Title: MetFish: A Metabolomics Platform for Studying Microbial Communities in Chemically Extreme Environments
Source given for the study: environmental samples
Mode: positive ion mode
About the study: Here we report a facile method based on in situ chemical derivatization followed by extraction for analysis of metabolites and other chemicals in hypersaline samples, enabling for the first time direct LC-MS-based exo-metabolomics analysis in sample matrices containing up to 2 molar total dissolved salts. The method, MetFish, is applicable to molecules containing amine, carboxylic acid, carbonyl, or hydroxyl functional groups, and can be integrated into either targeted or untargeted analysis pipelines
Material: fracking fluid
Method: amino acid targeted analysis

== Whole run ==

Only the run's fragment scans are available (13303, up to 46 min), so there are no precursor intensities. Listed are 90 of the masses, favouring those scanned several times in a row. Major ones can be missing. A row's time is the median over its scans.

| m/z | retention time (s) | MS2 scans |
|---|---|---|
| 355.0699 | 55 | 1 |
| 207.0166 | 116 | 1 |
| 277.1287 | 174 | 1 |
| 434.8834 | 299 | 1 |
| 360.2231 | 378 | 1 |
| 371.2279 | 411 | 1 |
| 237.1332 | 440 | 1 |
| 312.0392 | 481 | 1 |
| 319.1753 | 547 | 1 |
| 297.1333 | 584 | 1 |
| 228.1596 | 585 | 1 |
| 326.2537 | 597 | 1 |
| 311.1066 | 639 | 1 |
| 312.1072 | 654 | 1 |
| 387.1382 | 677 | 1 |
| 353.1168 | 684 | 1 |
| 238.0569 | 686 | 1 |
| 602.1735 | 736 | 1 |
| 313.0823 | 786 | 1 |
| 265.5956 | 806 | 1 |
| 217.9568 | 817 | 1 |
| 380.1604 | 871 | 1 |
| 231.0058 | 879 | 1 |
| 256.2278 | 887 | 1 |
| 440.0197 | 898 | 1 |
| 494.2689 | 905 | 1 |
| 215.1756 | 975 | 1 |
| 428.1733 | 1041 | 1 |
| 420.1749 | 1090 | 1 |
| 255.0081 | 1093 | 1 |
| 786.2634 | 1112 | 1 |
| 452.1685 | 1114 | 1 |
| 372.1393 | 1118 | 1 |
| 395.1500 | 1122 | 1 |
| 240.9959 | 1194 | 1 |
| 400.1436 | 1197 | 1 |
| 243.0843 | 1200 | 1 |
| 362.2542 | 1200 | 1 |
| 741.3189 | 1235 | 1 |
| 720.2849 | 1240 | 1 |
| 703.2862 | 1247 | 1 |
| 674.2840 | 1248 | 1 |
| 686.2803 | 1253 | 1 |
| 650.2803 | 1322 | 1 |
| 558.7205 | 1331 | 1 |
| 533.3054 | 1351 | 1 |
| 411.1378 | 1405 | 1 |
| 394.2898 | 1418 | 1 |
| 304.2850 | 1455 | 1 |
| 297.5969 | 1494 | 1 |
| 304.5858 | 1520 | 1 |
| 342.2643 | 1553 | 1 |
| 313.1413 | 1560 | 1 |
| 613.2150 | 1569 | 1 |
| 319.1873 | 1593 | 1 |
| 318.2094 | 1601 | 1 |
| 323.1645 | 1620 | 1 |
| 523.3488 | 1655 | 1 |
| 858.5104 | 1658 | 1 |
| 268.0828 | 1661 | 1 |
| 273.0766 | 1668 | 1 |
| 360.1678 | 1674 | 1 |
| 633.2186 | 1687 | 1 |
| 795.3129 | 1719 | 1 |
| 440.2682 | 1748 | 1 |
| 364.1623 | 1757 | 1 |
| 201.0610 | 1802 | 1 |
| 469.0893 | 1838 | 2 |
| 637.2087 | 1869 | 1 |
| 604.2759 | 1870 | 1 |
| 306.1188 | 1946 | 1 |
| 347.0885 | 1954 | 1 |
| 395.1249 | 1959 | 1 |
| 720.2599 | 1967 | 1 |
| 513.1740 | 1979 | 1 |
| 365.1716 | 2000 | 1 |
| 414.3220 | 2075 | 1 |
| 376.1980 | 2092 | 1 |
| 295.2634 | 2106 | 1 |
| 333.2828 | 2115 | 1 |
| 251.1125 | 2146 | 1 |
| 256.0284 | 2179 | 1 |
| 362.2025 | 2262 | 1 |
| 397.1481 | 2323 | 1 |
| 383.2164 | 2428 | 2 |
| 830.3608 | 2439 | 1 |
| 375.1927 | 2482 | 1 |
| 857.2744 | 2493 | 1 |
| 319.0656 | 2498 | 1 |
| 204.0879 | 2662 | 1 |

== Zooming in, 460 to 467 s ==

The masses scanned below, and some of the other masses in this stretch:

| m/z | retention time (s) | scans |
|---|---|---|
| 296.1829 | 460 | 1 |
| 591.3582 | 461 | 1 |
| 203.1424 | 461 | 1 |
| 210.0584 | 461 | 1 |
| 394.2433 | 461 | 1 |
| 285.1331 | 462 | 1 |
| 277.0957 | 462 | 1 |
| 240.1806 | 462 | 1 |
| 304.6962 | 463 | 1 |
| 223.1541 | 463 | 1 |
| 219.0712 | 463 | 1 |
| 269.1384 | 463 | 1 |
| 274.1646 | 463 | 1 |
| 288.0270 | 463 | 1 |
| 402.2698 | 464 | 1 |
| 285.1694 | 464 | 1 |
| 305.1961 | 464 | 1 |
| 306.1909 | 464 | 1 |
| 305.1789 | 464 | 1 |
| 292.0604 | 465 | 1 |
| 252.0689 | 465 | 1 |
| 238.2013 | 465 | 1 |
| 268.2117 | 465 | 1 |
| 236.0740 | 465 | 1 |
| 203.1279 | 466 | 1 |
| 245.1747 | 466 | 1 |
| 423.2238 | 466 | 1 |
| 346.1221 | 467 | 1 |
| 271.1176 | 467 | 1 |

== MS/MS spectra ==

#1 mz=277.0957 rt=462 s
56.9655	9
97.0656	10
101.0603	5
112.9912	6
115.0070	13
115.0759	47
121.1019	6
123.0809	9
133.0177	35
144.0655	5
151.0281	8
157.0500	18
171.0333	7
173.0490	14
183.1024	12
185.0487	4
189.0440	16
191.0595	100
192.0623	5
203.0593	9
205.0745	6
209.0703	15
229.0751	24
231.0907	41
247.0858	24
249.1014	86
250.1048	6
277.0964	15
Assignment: Best ion formula, uncertain: C15H14N2NaO2+. Another ion of the same compound would help confirm this. Estimated probability 0.77.
Annotated peaks: 277.0964 C15H14N2NaO2+ precursor; 249.1014 C14H14N2NaO+ loss of CO; 247.0858 C14H12N2NaO+ loss of CH2O; 231.0907 C14H12N2Na+ loss of CH2O2; 229.0751 C14H10N2Na+ loss of CH4O2; 209.0703 C11H10N2NaO+ loss of C4H4O; 205.0745 C12H10N2Na+ loss of C3H4O2; 203.0593 C12H8N2Na+ loss of C3H6O2; 191.0595 C11H8N2Na+ loss of C4H6O2; 189.0440 C11H6N2Na+ loss of C4H8O2; 173.0490 C10H7NO2+•; 157.0500 C8H8NNaO+•; 123.0809 C8H11O+ loss of C7H3N2NaO; 101.0603 C5H9O2+ loss of C10H5N2Na; 97.0656 C6H9O+ loss of C9H5N2NaO

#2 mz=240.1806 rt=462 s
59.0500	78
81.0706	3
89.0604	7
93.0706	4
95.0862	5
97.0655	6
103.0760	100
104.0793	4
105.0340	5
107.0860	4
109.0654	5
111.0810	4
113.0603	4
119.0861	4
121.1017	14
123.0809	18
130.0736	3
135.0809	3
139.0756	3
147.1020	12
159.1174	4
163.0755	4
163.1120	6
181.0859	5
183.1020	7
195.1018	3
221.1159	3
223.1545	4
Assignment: Likely Tetraglyme, COCCOCCOCCOCCOC (C10H22O5, [M+NH4]+). Estimated probability 0.77.
Annotated peaks: 147.1020 C7H15O3+ (piece *CCOCCOCCOC); 123.0809 C8H11O+; 121.1017 C9H13+; 119.0861 C9H11+; 113.0603 C6H9O2+; 109.0654 C7H9O+; 103.0760 C5H11O2+ (piece *CCOCCOC); 97.0655 C6H9O+; 95.0862 C7H11+; 93.0706 C7H9+; 89.0604 C4H9O2+ (piece *COCCOC); 59.0500 C3H7O+
Structure candidates for C10H22O5 [M+NH4]+, most likely first: Tetraglyme, COCCOCCOCCOCCOC 0.77; not listed 0.23

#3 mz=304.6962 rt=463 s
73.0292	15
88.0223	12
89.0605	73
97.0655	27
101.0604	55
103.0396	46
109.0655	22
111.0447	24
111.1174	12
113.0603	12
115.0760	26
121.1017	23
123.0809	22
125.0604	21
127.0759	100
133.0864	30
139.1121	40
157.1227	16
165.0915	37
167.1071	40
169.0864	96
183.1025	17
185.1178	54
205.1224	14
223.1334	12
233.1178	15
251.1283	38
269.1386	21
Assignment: Low-mass fragments fit 103.0396 C4H7O3+, 101.0604 C5H9O2+, 97.0655 C6H9O+, 89.0605 C4H9O2+, 73.0292 C3H5O2+. Commonly read as 89.0605 (polyethylene glycol unit), though other structures fit.

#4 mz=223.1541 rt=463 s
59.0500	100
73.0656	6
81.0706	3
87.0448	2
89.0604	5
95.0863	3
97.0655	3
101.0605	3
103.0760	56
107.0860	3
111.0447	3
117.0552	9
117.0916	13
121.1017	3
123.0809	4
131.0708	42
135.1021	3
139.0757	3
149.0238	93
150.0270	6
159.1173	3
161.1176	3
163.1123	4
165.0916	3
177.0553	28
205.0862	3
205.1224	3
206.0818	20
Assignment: Appears at about the same time as scan 2, and the two masses fit one molecule, C10H22O5, as [M+NH4]+ there and [M+H]+ here. Tentatively Tetraglyme, COCCOCCOCCOCCOC or a related isomer (C10H22O5, [M+H]+). Some main peaks are unassigned, so the spectrum may be mixed.

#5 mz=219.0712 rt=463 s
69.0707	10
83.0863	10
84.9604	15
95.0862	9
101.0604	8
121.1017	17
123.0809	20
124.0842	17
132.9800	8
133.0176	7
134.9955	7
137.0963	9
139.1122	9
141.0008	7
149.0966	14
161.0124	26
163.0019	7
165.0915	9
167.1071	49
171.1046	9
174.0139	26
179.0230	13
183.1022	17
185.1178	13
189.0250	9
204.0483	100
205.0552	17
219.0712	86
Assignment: Losses from the precursor: C2H7N to 174.0139. Low-mass fragments fit 95.0862 C7H11+, 83.0863 C6H11+, 69.0707 C5H9+.

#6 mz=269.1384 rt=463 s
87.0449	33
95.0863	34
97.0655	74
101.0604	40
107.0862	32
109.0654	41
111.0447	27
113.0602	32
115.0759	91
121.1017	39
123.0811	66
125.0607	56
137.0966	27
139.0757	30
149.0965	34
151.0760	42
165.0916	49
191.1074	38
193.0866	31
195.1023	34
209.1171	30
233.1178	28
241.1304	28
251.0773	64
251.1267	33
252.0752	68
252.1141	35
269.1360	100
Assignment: C14H21O5+; most likely C14H20O5 as [M+H]+. No structure assigned. Estimated probability 0.92.
Annotated peaks: 233.1178 C14H17O3+ loss of 2 H2O; 195.1023 C11H15O3+ loss of C3H6O2; 193.0866 C11H13O3+ loss of C3H8O2; 191.1074 C12H15O2+ loss of C2H6O3; 165.0916 C10H13O2+ loss of C4H8O3; 151.0760 C9H11O2+ loss of C5H10O3; 149.0965 C10H13O+ loss of C4H8O4; 139.0757 C8H11O2+ loss of C6H10O3; 137.0966 C9H13O+ loss of C5H8O4; 125.0607 C7H9O2+ loss of C7H12O3; 123.0811 C8H11O+ loss of C6H10O4; 121.1017 C9H13+ loss of C5H8O5; 115.0759 C6H11O2+ loss of C8H10O3; 113.0602 C6H9O2+ loss of C8H12O3; 111.0447 C6H7O2+ loss of C8H14O3; 109.0654 C7H9O+ loss of C7H12O4; 107.0862 C8H11+ loss of C6H10O5; 101.0604 C5H9O2+ loss of C9H12O3; 97.0655 C6H9O+ loss of C8H12O4; 95.0863 C7H11+ loss of C7H10O5; 87.0449 C4H7O2+ loss of C10H14O3

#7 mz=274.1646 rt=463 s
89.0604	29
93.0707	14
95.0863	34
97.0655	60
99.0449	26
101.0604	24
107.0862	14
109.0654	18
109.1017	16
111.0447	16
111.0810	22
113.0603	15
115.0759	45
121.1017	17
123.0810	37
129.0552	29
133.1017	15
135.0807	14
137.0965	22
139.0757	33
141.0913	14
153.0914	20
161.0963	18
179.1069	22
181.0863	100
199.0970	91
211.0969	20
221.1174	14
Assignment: C13H24NO5+; most likely C13H20O5 as [M+NH4]+. No structure assigned. Estimated probability 0.94.
Annotated peaks: 221.1174 C13H17O3+ loss of 2 H2O + NH3; 211.0969 C11H15O4+; 199.0970 C10H15O4+ loss of C3H9NO; 181.0863 C10H13O3+; 179.1069 C11H15O2+; 161.0963 C11H13O+; 153.0914 C9H13O2+ loss of C4H11NO3; 141.0913 C8H13O2+ loss of C5H11NO3; 139.0757 C8H11O2+ loss of C5H13NO3; 137.0965 C9H13O+ loss of C4H11NO4; 135.0807 C9H11O+; 133.1017 C10H13+; 129.0552 C6H9O3+ loss of C7H15NO2; 123.0810 C8H11O+ loss of C5H13NO4; 121.1017 C9H13+ loss of C4H11NO5; 115.0759 C6H11O2+ loss of C7H13NO3; 113.0603 C6H9O2+ loss of C7H15NO3; 111.0810 C7H11O+ loss of C6H13NO4; 111.0447 C6H7O2+ loss of C7H17NO3; 109.1017 C8H13+ loss of C5H11NO5; 109.0654 C7H9O+ loss of C6H15NO4; 107.0862 C8H11+ loss of C5H13NO5; 101.0604 C5H9O2+ loss of C8H15NO3; 99.0449 C5H7O2+ loss of C8H17NO3; 97.0655 C6H9O+ loss of C7H15NO4; 95.0863 C7H11+ loss of C6H13NO5; 93.0707 C7H9+ loss of C6H15NO5; 89.0604 C4H9O2+ loss of C9H15NO3

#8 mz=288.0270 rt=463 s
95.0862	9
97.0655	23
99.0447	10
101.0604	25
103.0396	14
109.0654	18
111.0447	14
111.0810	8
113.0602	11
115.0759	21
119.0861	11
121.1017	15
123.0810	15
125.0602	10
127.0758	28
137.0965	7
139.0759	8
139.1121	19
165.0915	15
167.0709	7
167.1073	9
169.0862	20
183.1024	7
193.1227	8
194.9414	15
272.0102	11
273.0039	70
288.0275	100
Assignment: Low-mass fragments fit 125.0602 C7H9O2+, 123.0810 C8H11O+, 113.0602 C6H9O2+, 111.0447 C6H7O2+, 109.0654 C7H9O+, 103.0396 C4H7O3+, 101.0604 C5H9O2+, 99.0447 C5H7O2+, 97.0655 C6H9O+. Candidate ion formulas, none certain: C11H11ClNO6+, score 0.16.

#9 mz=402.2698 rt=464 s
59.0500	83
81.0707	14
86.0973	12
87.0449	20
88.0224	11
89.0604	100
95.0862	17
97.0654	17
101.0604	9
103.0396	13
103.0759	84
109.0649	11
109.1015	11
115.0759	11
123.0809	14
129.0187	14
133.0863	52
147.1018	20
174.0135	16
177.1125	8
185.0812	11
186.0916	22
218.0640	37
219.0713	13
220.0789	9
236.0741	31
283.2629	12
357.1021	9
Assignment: Best ion formula, uncertain: C17H40NO9+. Estimated probability 0.74.
Annotated peaks: 186.0916 C12H12NO+; 185.0812 C9H13O4+; 177.1125 C8H17O4+; 147.1018 C7H15O3+; 133.0863 C6H13O3+; 129.0187 C5H5O4+; 123.0809 C8H11O+; 115.0759 C6H11O2+; 109.1015 C8H13+; 109.0649 C7H9O+; 103.0759 C5H11O2+; 103.0396 C4H7O3+; 101.0604 C5H9O2+; 97.0654 C6H9O+; 95.0862 C7H11+; 89.0604 C4H9O2+; 87.0449 C4H7O2+; 81.0707 C6H9+; 59.0500 C3H7O+

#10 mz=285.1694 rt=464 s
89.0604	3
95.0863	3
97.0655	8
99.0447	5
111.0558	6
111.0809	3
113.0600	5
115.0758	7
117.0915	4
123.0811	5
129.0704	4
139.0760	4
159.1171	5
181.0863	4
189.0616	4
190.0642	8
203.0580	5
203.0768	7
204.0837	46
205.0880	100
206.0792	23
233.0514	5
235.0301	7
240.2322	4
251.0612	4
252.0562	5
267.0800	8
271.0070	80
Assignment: Low-mass fragments fit 123.0811 C8H11O+, 115.0758 C6H11O2+, 111.0558 C5H7N2O+, 97.0655 C6H9O+.

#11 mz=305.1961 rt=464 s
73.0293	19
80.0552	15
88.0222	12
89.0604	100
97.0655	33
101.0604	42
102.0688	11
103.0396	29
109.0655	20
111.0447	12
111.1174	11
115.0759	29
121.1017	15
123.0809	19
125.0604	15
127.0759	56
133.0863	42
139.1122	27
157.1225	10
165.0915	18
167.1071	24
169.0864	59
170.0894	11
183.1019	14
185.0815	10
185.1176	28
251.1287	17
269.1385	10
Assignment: Best ion formula, uncertain: C15H29O6+. Estimated probability 0.59.
Annotated peaks: 185.1176 C10H17O3+ loss of C5H12O3; 167.1071 C10H15O2+; 165.0915 C10H13O2+; 157.1225 C9H17O2+ loss of C6H12O4; 139.1122 C9H15O+ loss of C6H14O5; 133.0863 C6H13O3+ loss of C9H16O3; 127.0759 C7H11O2+ loss of C8H18O4; 125.0604 C7H9O2+; 123.0809 C8H11O+; 121.1017 C9H13+; 115.0759 C6H11O2+ loss of C9H18O4; 111.1174 C8H15+ loss of C7H14O6; 111.0447 C6H7O2+; 109.0655 C7H9O+; 103.0396 C4H7O3+; 101.0604 C5H9O2+; 97.0655 C6H9O+; 89.0604 C4H9O2+; 73.0293 C3H5O2+

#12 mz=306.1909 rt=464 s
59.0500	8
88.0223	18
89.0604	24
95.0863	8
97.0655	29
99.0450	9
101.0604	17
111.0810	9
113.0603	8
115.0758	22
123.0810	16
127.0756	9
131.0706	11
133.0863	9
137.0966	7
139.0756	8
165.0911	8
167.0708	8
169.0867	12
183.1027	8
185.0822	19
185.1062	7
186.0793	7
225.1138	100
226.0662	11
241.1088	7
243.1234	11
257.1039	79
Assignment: Best ion formula, uncertain: C14H28NO6+. A better scan would help confirm this. Estimated probability 0.72.
Annotated peaks: 243.1234 C12H19O5+; 225.1138 C12H17O4+; 167.0708 C9H11O3+; 165.0911 C10H13O2+; 139.0756 C8H11O2+; 137.0966 C9H13O+; 133.0863 C6H13O3+ loss of C8H15NO3; 131.0706 C6H11O3+ loss of C8H17NO3; 127.0756 C7H11O2+ loss of C7H17NO4; 123.0810 C8H11O+; 115.0758 C6H11O2+ loss of C8H17NO4; 113.0603 C6H9O2+ loss of C8H19NO4; 111.0810 C7H11O+ loss of C7H17NO5; 101.0604 C5H9O2+; 99.0450 C5H7O2+; 97.0655 C6H9O+; 95.0863 C7H11+; 89.0604 C4H9O2+; 59.0500 C3H7O+

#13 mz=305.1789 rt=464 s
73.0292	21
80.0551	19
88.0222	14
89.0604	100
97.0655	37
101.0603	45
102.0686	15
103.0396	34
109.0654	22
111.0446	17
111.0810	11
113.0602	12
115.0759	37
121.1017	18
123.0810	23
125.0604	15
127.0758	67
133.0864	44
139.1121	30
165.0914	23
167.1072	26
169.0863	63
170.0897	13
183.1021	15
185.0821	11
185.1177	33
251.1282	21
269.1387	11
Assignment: Candidate ion formulas, none certain: C15H29O4S+, score 0.71. If right, neutral C15H28O4S, [M+H]+. Assuming C15H29O4S+: fragments: 185.1177 C10H17O3+, 185.0821 C9H13O4+, 183.1021 C10H15O3+, 169.0863 C9H13O3+, 167.1072 C10H15O2+, 165.0914 C10H13O2+, 139.1121 C9H15O+, 127.0758 C7H11O2+, 125.0604 C7H9O2+, 123.0810 C8H11O+, 121.1017 C9H13+, 115.0759 C6H11O2+, 113.0602 C6H9O2+, 111.0810 C7H11O+, 111.0446 C6H7O2+, 109.0654 C7H9O+, 103.0396 C4H7O3+, 101.0603 C5H9O2+, 97.0655 C6H9O+, 73.0292 C3H5O2+.

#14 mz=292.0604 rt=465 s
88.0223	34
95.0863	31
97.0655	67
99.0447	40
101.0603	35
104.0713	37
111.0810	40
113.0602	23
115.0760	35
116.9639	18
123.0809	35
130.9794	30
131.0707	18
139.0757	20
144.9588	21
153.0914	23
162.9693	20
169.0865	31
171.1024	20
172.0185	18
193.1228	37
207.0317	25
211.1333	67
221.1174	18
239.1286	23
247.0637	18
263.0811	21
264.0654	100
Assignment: Losses from the precursor: CO to 264.0654. Low-mass fragments fit 131.0707 C6H11O3+, 123.0809 C8H11O+, 115.0760 C6H11O2+, 113.0602 C6H9O2+, 111.0810 C7H11O+, 104.0713 C4H10NO2+, 101.0603 C5H9O2+, 99.0447 C5H7O2+, 97.0655 C6H9O+, 95.0863 C7H11+.

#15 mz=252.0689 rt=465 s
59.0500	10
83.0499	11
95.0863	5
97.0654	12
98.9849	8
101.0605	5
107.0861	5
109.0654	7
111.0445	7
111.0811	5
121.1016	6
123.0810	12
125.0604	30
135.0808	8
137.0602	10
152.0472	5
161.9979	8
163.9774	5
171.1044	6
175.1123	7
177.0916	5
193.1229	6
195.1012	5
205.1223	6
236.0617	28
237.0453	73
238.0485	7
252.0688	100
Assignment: Ion formula C12H14NO3S+; adduct and structure open. A better scan would help confirm this.

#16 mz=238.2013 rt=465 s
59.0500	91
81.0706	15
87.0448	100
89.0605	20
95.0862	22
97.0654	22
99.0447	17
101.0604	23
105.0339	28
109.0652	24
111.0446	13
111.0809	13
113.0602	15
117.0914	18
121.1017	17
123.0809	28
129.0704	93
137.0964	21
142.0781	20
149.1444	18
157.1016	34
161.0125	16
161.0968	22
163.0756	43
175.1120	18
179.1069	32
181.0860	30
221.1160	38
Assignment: Unassigned.

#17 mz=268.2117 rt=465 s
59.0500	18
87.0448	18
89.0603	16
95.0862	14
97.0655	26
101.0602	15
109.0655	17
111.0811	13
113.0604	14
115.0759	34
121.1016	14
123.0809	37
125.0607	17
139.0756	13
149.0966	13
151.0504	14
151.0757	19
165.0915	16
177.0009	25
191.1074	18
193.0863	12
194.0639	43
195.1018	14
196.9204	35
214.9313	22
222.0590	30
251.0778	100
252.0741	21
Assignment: Low-mass fragments fit 121.1016 C9H13+, 95.0862 C7H11+, 59.0500 C3H7O+.

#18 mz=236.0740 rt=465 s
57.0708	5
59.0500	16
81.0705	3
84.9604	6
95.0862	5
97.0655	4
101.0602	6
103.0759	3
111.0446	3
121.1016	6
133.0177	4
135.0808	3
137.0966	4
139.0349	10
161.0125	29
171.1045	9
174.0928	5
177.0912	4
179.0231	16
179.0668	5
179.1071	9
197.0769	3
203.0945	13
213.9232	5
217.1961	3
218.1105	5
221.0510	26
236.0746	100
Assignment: C12H14NO2S+; most likely C12H13NO2S as [M+H]+. No structure assigned. A better scan would help confirm this. Estimated probability 0.91.
Annotated peaks: 236.0746 C12H14NO2S+ precursor; 221.0510 C11H11NO2S+•; 203.0945 C12H13NO2+•; 177.0912 C11H13O2+ loss of CHNS; 137.0966 C9H13O+ loss of C3HNOS; 135.0808 C9H11O+ loss of C3H3NOS; 121.1016 C9H13+ loss of C3HNO2S; 111.0446 C6H7O2+ loss of C6H7NS; 101.0602 C5H9O2+ loss of C7H5NS; 97.0655 C6H9O+ loss of C6H5NOS; 95.0862 C7H11+ loss of C5H3NO2S; 81.0705 C6H9+ loss of C6H5NO2S; 59.0500 C3H7O+ loss of C9H7NOS; 57.0708 C4H9+ loss of C8H5NO2S
Structure candidates for C12H13NO2S [M+H]+, most likely first: 5-(dimethylamino)naphthalene-1-sulfinic acid, CN(C)c1cccc2c(S(=O)O)cccc12 0.48; not listed 0.52

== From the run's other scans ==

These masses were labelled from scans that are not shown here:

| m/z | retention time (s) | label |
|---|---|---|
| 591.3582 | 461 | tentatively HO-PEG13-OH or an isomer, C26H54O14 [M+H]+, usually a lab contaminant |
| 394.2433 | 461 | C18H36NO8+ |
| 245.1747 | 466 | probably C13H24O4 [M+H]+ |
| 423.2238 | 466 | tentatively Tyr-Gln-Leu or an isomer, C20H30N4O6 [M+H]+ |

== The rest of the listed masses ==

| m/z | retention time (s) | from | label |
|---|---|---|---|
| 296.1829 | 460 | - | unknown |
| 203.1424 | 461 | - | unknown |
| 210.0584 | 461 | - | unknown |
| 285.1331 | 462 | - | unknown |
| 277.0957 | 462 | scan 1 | tentatively C15H14N2NaO2+ |
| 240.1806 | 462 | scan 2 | likely Tetraglyme, C10H22O5 [M+NH4]+, usually a lab contaminant |
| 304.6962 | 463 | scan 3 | unknown |
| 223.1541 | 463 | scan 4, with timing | probably [M+H]+ of the molecule that gives 240.1806 (likely Tetraglyme), usually a lab contaminant |
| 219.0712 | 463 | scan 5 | unknown |
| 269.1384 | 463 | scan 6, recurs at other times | probably C14H20O5 [M+H]+ (perhaps background, or a peak's tail) |
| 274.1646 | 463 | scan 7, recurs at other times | probably C13H20O5 [M+NH4]+ (perhaps background, or a peak's tail) |
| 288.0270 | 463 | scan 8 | unknown |
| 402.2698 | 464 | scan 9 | tentatively C17H40NO9+ |
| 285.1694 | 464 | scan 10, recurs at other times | unknown (perhaps background, or a peak's tail) |
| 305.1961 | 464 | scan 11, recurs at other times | tentatively C15H29O6+ (perhaps background, or a peak's tail) |
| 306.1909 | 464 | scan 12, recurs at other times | tentatively C14H28NO6+ (perhaps background, or a peak's tail) |
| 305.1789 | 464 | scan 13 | unknown |
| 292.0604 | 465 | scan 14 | unknown |
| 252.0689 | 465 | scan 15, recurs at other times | probably C12H14NO3S+ (perhaps background, or a peak's tail) |
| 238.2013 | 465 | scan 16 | unknown |
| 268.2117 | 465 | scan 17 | unknown |
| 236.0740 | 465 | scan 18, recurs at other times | probably C12H13NO2S [M+H]+ (perhaps background, or a peak's tail) |
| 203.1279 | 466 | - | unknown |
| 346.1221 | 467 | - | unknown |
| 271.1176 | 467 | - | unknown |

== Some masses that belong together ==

- At 462 s, 2 masses probably come from one molecule, likely Tetraglyme (C10H22O5), usually a lab contaminant: 240.1806 [M+NH4]+ and 223.1541 [M+H]+.